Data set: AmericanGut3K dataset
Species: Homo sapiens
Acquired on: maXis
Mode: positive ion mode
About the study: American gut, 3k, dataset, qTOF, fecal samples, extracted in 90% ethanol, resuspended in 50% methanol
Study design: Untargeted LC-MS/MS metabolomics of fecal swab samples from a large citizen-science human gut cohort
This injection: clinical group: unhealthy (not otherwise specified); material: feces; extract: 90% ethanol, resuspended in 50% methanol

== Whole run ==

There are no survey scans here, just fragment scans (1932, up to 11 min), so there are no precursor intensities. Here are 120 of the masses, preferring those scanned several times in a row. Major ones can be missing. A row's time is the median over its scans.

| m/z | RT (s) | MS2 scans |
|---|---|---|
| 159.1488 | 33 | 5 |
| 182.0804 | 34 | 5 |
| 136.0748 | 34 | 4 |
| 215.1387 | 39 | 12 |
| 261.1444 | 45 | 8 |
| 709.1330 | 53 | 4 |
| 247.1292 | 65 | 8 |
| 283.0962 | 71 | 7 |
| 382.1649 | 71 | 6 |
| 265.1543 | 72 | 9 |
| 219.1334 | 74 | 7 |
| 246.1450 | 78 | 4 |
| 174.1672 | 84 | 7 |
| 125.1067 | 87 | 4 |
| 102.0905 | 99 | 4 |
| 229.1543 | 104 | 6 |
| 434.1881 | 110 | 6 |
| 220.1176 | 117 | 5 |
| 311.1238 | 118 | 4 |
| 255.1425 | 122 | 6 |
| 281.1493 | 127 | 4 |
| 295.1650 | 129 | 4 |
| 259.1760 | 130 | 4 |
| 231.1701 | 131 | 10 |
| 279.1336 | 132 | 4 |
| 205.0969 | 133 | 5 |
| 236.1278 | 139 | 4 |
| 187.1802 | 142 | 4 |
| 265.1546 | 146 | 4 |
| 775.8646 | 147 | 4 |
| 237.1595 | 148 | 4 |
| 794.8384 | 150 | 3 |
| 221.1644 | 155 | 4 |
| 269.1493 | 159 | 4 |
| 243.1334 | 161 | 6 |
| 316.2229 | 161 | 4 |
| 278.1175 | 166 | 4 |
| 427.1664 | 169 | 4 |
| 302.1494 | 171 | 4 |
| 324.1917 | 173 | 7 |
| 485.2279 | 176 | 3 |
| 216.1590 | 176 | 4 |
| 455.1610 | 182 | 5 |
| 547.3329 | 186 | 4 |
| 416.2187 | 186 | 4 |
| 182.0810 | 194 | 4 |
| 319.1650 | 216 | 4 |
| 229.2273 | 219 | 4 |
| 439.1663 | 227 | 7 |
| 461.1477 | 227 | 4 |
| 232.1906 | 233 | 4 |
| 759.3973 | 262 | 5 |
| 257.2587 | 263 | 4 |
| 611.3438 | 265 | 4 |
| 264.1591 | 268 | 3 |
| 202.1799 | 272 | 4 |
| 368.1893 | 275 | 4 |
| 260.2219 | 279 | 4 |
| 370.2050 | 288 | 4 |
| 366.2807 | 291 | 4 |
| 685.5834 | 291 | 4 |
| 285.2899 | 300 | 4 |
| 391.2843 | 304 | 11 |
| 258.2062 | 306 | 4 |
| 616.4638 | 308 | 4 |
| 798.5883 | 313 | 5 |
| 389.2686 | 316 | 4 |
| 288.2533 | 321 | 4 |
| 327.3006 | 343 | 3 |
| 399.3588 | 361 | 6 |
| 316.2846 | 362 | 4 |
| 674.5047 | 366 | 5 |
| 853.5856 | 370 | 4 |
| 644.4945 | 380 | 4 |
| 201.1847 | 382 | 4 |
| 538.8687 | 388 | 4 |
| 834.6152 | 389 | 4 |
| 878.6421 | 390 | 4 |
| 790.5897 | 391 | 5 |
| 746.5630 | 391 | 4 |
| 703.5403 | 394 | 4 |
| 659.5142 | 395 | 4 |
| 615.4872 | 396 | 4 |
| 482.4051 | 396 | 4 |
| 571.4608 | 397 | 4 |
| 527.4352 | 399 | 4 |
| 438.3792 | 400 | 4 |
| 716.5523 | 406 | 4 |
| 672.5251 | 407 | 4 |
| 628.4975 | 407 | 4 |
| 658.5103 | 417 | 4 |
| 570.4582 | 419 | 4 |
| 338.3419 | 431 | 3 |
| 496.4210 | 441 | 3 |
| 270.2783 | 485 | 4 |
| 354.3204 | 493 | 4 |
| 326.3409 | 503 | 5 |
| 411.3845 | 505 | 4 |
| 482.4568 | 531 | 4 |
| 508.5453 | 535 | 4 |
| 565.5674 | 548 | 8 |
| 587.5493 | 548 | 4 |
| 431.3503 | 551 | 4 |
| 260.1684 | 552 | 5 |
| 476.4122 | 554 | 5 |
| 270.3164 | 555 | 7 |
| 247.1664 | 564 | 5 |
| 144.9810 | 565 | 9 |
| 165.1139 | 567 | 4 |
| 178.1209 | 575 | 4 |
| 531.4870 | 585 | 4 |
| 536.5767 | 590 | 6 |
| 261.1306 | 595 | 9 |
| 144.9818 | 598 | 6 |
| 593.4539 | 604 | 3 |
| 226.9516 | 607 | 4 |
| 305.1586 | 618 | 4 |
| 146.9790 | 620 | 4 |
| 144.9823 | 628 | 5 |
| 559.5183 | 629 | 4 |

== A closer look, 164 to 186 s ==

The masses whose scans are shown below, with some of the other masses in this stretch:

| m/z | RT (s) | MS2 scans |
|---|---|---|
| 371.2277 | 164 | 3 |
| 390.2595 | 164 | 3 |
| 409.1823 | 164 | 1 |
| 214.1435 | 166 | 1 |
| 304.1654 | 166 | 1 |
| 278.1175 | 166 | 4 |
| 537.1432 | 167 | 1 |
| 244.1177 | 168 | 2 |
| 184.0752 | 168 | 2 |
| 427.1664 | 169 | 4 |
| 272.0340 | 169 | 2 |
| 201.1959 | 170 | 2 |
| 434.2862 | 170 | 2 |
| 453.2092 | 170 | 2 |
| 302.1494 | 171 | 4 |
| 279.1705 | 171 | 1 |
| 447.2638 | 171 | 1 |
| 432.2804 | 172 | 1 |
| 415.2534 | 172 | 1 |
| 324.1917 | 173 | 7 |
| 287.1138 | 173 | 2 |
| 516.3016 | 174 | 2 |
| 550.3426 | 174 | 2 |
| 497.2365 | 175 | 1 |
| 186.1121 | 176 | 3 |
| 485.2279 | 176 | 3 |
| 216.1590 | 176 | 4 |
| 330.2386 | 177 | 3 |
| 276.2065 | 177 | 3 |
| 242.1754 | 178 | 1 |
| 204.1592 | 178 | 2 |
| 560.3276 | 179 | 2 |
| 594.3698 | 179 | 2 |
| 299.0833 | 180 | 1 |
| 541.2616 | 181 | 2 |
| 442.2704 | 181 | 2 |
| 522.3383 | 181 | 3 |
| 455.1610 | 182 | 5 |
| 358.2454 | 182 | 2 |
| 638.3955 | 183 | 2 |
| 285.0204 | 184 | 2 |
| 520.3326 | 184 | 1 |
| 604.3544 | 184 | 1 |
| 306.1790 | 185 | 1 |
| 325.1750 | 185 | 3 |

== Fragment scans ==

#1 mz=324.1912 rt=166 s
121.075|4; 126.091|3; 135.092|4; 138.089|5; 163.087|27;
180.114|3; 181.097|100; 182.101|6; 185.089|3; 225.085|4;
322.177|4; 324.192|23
Composition C16H26N3O4+; not identified further. This scan alone may not settle the call.
Assigned peaks:
  163.087 = C9H11N2O+
  181.097 = C9H13N2O2+
  324.192 = precursor

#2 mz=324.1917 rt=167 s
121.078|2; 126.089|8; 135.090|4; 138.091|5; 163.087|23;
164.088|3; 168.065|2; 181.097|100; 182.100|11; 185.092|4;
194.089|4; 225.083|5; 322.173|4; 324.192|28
Composition C16H26N3O4+; not identified further. This scan alone may not settle the call.
Assigned peaks:
  138.091 = C8H12NO+
  163.087 = C9H11N2O+
  181.097 = C9H13N2O2+
  324.192 = precursor

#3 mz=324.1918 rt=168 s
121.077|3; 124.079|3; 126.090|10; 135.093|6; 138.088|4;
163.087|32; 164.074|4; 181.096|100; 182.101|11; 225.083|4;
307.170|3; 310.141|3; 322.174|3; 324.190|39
Composition C16H26N3O4+; not identified further. This scan alone may not settle the call.
Assigned peaks:
  126.090 = C7H12NO+
  163.087 = C9H11N2O+
  181.096 = C9H13N2O2+
  324.190 = precursor

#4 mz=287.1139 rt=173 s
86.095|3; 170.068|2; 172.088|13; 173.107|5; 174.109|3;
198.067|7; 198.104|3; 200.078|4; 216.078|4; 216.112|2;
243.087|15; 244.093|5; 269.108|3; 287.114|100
Likely 10-(2-hydroxyethyl)-7,8-dimethylbenzo[g]pteridine-2,4-dione, Cc1cc2nc3c(=O)[nH]c(=O)nc-3n(CCO)c2cc1C (C14H14N4O3, [M+H]+). Class: Pteridines and derivatives.
Assigned peaks:
  170.068 = C7H10N2O3+•
  172.088 = C12H12O+•
  173.107 = C11H13N2+
  216.112 = C12H14N3O+
  243.087 = C12H11N4O2+
  287.114 = precursor
Chance of each structure for C14H14N4O3 [M+H]+:
  10-(2-hydroxyethyl)-7,8-dimethylbenzo[g]pteridine-2,4-dione, Cc1cc2nc3c(=O)[nH]c(=O)nc-3n(CCO)c2cc1C, p=74%
  not listed, p=26%

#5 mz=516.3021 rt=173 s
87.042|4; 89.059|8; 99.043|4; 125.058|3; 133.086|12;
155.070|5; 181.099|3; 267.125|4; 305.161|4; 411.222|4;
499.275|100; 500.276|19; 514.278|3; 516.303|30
C22H46NO12+; most likely C22H42O12 as [M+NH4]+. No structure assigned.
Assigned peaks:
  89.059 = C4H9O2+
  133.086 = C6H13O3+
  155.070 = C8H11O3+
  411.222 = C18H35O10+
  499.275 = C22H43O12+
  516.303 = precursor
Chance of each structure for C22H42O12 [M+NH4]+:
  OCCOCCOCCOCCOC1COC2C(OCCOCCOCCOCCO)COC12, p=46%
  O=C(CCCCC(=O)OCCOCCOCCOCCO)OCCOCCOCCOCCO, p=7%
  not listed, p=47%

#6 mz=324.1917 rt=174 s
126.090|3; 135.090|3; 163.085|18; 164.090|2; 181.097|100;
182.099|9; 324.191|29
Ion formula probably C16H26N3O4+. This ion alone may not settle the call.
Assigned peaks:
  163.085 = C9H11N2O+
  181.097 = C9H13N2O2+
  324.191 = precursor

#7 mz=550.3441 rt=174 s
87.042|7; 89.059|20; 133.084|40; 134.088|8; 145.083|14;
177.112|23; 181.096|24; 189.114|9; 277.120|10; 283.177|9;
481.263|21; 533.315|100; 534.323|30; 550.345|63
Composition C23H52NO13+; not identified further. This scan alone may not settle the call.
Assigned peaks:
  89.059 = C4H9O2+
  177.112 = C8H17O4+
  277.120 = C19H17O2+
  533.315 = C23H49O13+
  550.345 = precursor

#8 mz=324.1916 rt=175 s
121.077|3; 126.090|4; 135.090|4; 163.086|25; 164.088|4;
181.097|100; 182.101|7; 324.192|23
Ion formula probably C16H26N3O4+. This ion alone may not settle the call.
Assigned peaks:
  163.086 = C9H11N2O+
  181.097 = C9H13N2O2+
  324.192 = precursor

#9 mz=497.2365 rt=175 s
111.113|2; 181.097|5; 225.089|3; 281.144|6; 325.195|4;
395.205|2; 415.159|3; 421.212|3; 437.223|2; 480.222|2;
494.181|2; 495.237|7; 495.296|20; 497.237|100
No confident formula. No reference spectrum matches.

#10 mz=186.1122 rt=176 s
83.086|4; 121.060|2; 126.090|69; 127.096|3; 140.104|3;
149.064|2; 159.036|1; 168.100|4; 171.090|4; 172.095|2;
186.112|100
C9H16NO3+; most likely C9H15NO3 as [M+H]+. No structure assigned. This scan alone may not settle the call.
Assigned peaks:
  126.090 = C7H12NO+
  186.112 = precursor

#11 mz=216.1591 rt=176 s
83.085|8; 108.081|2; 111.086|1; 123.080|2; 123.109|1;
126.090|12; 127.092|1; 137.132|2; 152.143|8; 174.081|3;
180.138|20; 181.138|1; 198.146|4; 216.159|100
Composition C11H22NO3+; not identified further.
Assigned peaks:
  83.085 = C6H11+
  108.081 = C7H10N+
  123.080 = C8H11O+
  137.132 = C10H17+
  152.143 = C10H18N+
  180.138 = C11H18NO+
  216.159 = precursor

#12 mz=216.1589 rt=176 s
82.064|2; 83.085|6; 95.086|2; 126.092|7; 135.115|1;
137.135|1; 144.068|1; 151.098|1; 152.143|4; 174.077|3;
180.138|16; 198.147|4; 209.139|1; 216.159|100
Composition C11H22NO3+; not identified further.
Assigned peaks:
  83.085 = C6H11+
  95.086 = C7H11+
  126.092 = C7H12NO+
  152.143 = C10H18N+
  180.138 = C11H18NO+
  198.147 = C11H20NO2+
  216.159 = precursor

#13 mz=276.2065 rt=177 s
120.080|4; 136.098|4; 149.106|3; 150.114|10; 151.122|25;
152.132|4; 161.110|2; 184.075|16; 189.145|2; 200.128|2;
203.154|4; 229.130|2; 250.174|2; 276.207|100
By mass alone: 151.122 C9H15N2+, 149.106 C9H13N2+, 120.080 C8H10N+. No confident formula. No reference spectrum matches.

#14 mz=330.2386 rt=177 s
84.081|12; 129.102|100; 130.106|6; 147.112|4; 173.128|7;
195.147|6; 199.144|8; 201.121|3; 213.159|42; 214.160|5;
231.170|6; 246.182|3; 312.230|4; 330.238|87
C16H32N3O4+; most likely C16H31N3O4 as [M+H]+. No structure assigned.
Assigned peaks:
  84.081 = C5H10N+
  129.102 = C6H13N2O+
  173.128 = C8H17N2O2+
  199.144 = C10H19N2O2+
  213.159 = C11H21N2O2+
  231.170 = C11H23N2O3+
  330.238 = precursor

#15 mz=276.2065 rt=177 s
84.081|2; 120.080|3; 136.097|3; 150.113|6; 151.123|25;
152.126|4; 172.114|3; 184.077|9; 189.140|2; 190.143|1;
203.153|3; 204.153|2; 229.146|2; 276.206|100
By mass alone: 151.123 C9H15N2+, 120.080 C8H10N+, 84.081 C5H10N+. No confident formula. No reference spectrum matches.

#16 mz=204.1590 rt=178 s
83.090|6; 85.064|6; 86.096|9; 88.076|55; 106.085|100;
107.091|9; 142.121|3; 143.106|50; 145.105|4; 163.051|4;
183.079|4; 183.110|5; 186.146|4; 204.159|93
C10H22NO3+; most likely C10H21NO3 as [M+H]+. No structure assigned.
Assigned peaks:
  85.064 = C5H9O+
  86.096 = C5H12N+
  88.076 = C4H10NO+
  106.085 = C4H12NO2+
  143.106 = C8H15O2+
  204.159 = precursor
Chance of each structure for C10H21NO3 [M+H]+:
  N,N-bis(2-hydroxyethyl)hexanamide, CCCCCC(=O)N(CCO)CCO, p=14%
  N,N-bis(2-hydroxyethyl)-2,3-dimethylbutanamide, CC(C)C(C)C(=O)N(CCO)CCO, p=4%
  N,N-bis(2-hydroxyethyl)-3-methylpentanamide, CCC(C)CC(=O)N(CCO)CCO, p=4%
  not listed, p=78%

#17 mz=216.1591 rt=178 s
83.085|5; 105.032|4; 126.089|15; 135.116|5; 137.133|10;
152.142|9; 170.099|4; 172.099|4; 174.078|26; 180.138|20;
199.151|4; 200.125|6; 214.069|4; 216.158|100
Ion formula probably C11H22NO3+.

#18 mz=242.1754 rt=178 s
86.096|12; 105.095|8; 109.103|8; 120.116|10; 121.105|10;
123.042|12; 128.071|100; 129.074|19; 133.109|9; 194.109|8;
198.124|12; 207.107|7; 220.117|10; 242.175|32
Ion formula probably C13H24NO3+.
Assigned peaks:
  86.096 = C5H12N+
  128.071 = C6H10NO2+
  242.175 = precursor

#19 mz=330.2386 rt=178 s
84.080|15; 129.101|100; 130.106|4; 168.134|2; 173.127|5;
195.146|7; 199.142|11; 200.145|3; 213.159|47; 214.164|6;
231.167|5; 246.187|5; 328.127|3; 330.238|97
C16H32N3O4+; most likely C16H31N3O4 as [M+H]+. No structure assigned.
Assigned peaks:
  84.080 = C5H10N+
  129.101 = C6H13N2O+
  173.127 = C8H17N2O2+
  213.159 = C11H21N2O2+
  330.238 = precursor

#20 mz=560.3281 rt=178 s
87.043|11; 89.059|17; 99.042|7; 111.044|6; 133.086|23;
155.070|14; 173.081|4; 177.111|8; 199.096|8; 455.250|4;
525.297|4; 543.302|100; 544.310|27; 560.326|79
C24H50NO13+; most likely C24H46O13 as [M+NH4]+. No structure assigned.
Assigned peaks:
  87.043 = C4H7O2+
  89.059 = C4H9O2+
  111.044 = C6H7O2+
  133.086 = C6H13O3+
  155.070 = C8H11O3+
  177.111 = C8H17O4+
  199.096 = C10H15O4+
  543.302 = C24H47O13+
  560.326 = precursor

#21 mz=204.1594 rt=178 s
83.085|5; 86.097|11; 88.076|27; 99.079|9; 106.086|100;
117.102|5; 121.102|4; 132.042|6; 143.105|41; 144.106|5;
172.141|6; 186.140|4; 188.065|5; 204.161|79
By mass alone: 106.086 C4H12NO2+, 88.076 C4H10NO+, 86.097 C5H12N+, 83.085 C6H11+. No confident formula. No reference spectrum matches.

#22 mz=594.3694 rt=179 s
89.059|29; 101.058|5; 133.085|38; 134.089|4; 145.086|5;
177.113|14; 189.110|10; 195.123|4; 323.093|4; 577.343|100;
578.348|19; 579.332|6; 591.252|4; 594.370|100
C25H56NO14+; most likely C25H52O14 as [M+NH4]+. No structure assigned. Class: Glycerolipids.
Assigned peaks:
  89.059 = C4H9O2+
  133.085 = C6H13O3+
  145.086 = C7H13O3+
  195.123 = C8H19O5+
  577.343 = C25H53O14+
  594.370 = precursor
Chance of each structure for C25H52O14 [M+NH4]+:
  OCCOCCOCCOCCOCCOCCOCC(O)COCCOCCOCCOCCOCCO (in silico), p=6%
  OCCOCCOCCOCCOCCOCCOCCOCC(O)COCCOCCOCCOCCO (in silico), p=4%
  not listed, p=90%

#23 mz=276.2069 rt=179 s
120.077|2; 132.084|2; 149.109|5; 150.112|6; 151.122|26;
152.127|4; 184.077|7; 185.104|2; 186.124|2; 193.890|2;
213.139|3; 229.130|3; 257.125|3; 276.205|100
Ion formula probably C16H26N3O+.
Assigned peaks:
  151.122 = C9H15N2+
  213.139 = C14H17N2+
  276.205 = precursor

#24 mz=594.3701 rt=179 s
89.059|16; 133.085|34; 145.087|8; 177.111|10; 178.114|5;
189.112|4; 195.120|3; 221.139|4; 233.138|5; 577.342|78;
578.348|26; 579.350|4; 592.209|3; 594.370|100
C25H56NO14+; most likely C25H52O14 as [M+NH4]+. No structure assigned. Class: Glycerolipids.
Assigned peaks:
  89.059 = C4H9O2+
  133.085 = C6H13O3+
  177.111 = C8H17O4+
  189.112 = C9H17O4+
  233.138 = C11H21O5+
  577.342 = C25H53O14+
  594.370 = precursor
Chance of each structure for C25H52O14 [M+NH4]+:
  OCCOCCOCCOCCOCCOCCOCC(O)COCCOCCOCCOCCOCCO (in silico), p=6%
  OCCOCCOCCOCCOCCOCCOCCOCC(O)COCCOCCOCCOCCO (in silico), p=4%
  not listed, p=90%

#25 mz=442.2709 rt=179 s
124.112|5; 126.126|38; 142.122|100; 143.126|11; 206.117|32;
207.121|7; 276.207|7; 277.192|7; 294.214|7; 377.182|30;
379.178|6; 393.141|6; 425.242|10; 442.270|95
C25H36N3O4+; most likely C25H35N3O4 as [M+H]+. No structure assigned. This scan alone may not settle the call.
Assigned peaks:
  124.112 = C8H14N+
  126.126 = C8H16N+
  142.122 = C8H16NO+
  206.117 = C12H16NO2+
  276.207 = C16H26N3O+
  425.242 = C25H33N2O4+
  442.270 = precursor
Chance of each structure for C25H35N3O4 [M+H]+:
  O=C(CCc1ccccc1O)NCCCCNCCCNC(=O)CCc1ccccc1O (in silico), p=10%
  not listed, p=90%

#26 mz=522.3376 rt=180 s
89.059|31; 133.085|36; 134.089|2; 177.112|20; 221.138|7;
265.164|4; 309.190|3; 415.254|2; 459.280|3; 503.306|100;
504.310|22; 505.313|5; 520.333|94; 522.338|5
Ion formula probably C22H50NO12+. What was isolated is the M+2 isotope of that ion.

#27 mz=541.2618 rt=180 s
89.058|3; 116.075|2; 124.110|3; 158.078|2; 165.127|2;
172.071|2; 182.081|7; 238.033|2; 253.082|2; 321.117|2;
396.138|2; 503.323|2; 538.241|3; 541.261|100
Ion formula probably C22H46KO12+. This scan alone may not settle the call.

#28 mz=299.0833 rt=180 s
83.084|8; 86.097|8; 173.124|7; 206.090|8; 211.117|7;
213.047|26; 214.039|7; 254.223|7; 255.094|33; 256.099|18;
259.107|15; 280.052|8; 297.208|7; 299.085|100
Ion formula probably C16H15N2O2S+. This scan alone may not settle the call.

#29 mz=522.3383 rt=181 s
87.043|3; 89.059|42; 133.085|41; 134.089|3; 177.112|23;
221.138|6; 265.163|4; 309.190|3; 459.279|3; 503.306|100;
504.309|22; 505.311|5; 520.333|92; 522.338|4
Tentatively undecaethylene glycol, OCCOCCOCCOCCOCCOCCOCCOCCOCCOCCOCCO (C22H46O12, [M+NH4]+). What was isolated is the M+2 isotope of that ion.

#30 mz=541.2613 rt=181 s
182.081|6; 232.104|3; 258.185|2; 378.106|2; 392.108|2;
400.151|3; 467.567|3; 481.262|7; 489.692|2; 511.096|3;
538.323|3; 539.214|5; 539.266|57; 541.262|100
Ion formula probably C22H46KO12+. This scan alone may not settle the call.

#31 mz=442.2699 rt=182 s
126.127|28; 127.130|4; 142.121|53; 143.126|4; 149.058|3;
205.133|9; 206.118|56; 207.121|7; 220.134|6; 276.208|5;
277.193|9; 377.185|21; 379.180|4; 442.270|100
C25H36N3O4+; most likely C25H35N3O4 as [M+H]+. No structure assigned. This scan alone may not settle the call.
Assigned peaks:
  126.127 = C8H16N+
  142.121 = C8H16NO+
  205.133 = C12H17N2O+
  206.118 = C12H16NO2+
  220.134 = C13H18NO2+
  277.193 = C21H25+
  442.270 = precursor
Chance of each structure for C25H35N3O4 [M+H]+:
  O=C(CCc1ccccc1O)NCCCCNCCCNC(=O)CCc1ccccc1O (in silico), p=11%
  not listed, p=89%

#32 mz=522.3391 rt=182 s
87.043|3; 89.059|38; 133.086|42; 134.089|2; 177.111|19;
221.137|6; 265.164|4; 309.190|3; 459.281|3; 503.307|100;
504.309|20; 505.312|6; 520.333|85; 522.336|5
Tentatively undecaethylene glycol, OCCOCCOCCOCCOCCOCCOCCOCCOCCOCCOCCO (C22H46O12, [M+NH4]+). What was isolated is the M+2 isotope of that ion.

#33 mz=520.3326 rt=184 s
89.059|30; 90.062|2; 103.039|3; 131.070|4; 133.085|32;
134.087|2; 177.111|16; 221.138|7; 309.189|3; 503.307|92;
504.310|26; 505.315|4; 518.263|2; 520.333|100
Likely undecaethylene glycol, OCCOCCOCCOCCOCCOCCOCCOCCOCCOCCOCCO (C22H46O12, [M+NH4]+). Class: Organooxygen compounds.
Assigned peaks:
  89.059 = C4H9O2+ (piece *CCOCCO)
  131.070 = C6H11O3+
  133.085 = C6H13O3+ (piece *CCOCCOCCO)
  177.111 = C8H17O4+ (piece *CCOCCOCCOCCO)
  221.138 = C10H21O5+ (piece *CCOCCOCCOCCOCCO)
  503.307 = C22H47O12+
  520.333 = precursor
Chance of each structure for C22H46O12 [M+NH4]+:
  undecaethylene glycol, OCCOCCOCCOCCOCCOCCOCCOCCOCCOCCOCCO, p=85%
  not listed, p=15%

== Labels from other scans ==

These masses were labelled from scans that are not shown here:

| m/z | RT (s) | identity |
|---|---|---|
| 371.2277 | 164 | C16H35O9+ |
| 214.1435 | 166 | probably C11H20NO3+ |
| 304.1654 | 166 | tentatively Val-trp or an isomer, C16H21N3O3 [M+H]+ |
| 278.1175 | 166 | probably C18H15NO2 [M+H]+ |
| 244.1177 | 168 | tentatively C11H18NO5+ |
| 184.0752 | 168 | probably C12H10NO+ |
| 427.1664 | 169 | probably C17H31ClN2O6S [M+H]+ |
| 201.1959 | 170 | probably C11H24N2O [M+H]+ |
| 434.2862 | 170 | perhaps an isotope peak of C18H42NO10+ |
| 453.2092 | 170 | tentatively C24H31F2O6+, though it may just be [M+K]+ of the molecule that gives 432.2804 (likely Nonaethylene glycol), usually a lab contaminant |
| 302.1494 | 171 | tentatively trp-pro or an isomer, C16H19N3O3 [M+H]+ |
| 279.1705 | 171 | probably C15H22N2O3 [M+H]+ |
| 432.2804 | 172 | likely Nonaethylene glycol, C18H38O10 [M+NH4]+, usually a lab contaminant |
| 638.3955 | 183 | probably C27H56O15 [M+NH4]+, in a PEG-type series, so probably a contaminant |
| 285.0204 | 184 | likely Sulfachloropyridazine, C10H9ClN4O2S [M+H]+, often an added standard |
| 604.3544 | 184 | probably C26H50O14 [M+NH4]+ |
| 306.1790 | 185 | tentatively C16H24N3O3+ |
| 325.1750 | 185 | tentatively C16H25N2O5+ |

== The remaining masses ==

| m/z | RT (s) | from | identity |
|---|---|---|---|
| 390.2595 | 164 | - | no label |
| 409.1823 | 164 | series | likely an ethoxylated polymer, in a series with steps of C2H4O |
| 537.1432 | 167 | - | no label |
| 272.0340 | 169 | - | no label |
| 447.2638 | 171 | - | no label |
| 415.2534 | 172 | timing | probably [M+H]+ of the molecule that gives 432.2804 (likely Nonaethylene glycol), usually a lab contaminant |
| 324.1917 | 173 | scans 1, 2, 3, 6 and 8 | probably C16H26N3O4+ |
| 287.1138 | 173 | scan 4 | likely 10-(2-hydroxyethyl)-7,8-dimethylbenzo[g]pteridine-2,4-dione, C14H14N4O3 [M+H]+ |
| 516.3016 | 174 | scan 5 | probably C22H42O12 [M+NH4]+ |
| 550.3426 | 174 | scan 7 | probably C23H52NO13+, in a PEG-type series, so probably a contaminant |
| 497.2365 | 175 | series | likely an ethoxylated polymer, in a series with steps of C2H4O |
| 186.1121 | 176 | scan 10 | probably C9H15NO3 [M+H]+ |
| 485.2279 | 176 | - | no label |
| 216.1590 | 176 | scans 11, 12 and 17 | C11H22NO3+ |
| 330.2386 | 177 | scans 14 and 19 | probably C16H31N3O4 [M+H]+ |
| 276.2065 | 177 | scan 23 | tentatively C16H26N3O+ |
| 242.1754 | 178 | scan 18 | tentatively C13H24NO3+ |
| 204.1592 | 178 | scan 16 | probably C10H21NO3 [M+H]+ |
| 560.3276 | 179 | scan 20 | probably C24H46O13 [M+NH4]+ |
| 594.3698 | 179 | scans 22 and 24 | probably C25H52O14 [M+NH4]+, in a PEG-type series, so probably a contaminant |
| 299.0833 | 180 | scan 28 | tentatively C16H15N2O2S+ |
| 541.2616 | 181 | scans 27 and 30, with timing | probably [M+K]+ of the molecule that gives 520.3326 (likely undecaethylene glycol), usually a lab contaminant |
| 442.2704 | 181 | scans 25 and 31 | probably C25H35N3O4 [M+H]+ |
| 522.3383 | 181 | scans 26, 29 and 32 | perhaps an isotope peak of C22H50NO12+ |
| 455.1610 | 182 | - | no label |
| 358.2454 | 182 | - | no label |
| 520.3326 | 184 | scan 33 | likely undecaethylene glycol, C22H46O12 [M+NH4]+, usually a lab contaminant |

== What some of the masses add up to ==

- At 172 s, 2 masses probably come from one molecule, likely Nonaethylene glycol (C18H38O10), usually a lab contaminant: 432.2804 [M+NH4]+ and 415.2534 [M+H]+.
- At 184 s, 2 masses probably come from one molecule, likely undecaethylene glycol (C22H46O12), usually a lab contaminant: 520.3326 [M+NH4]+ and 541.2616 [M+K]+.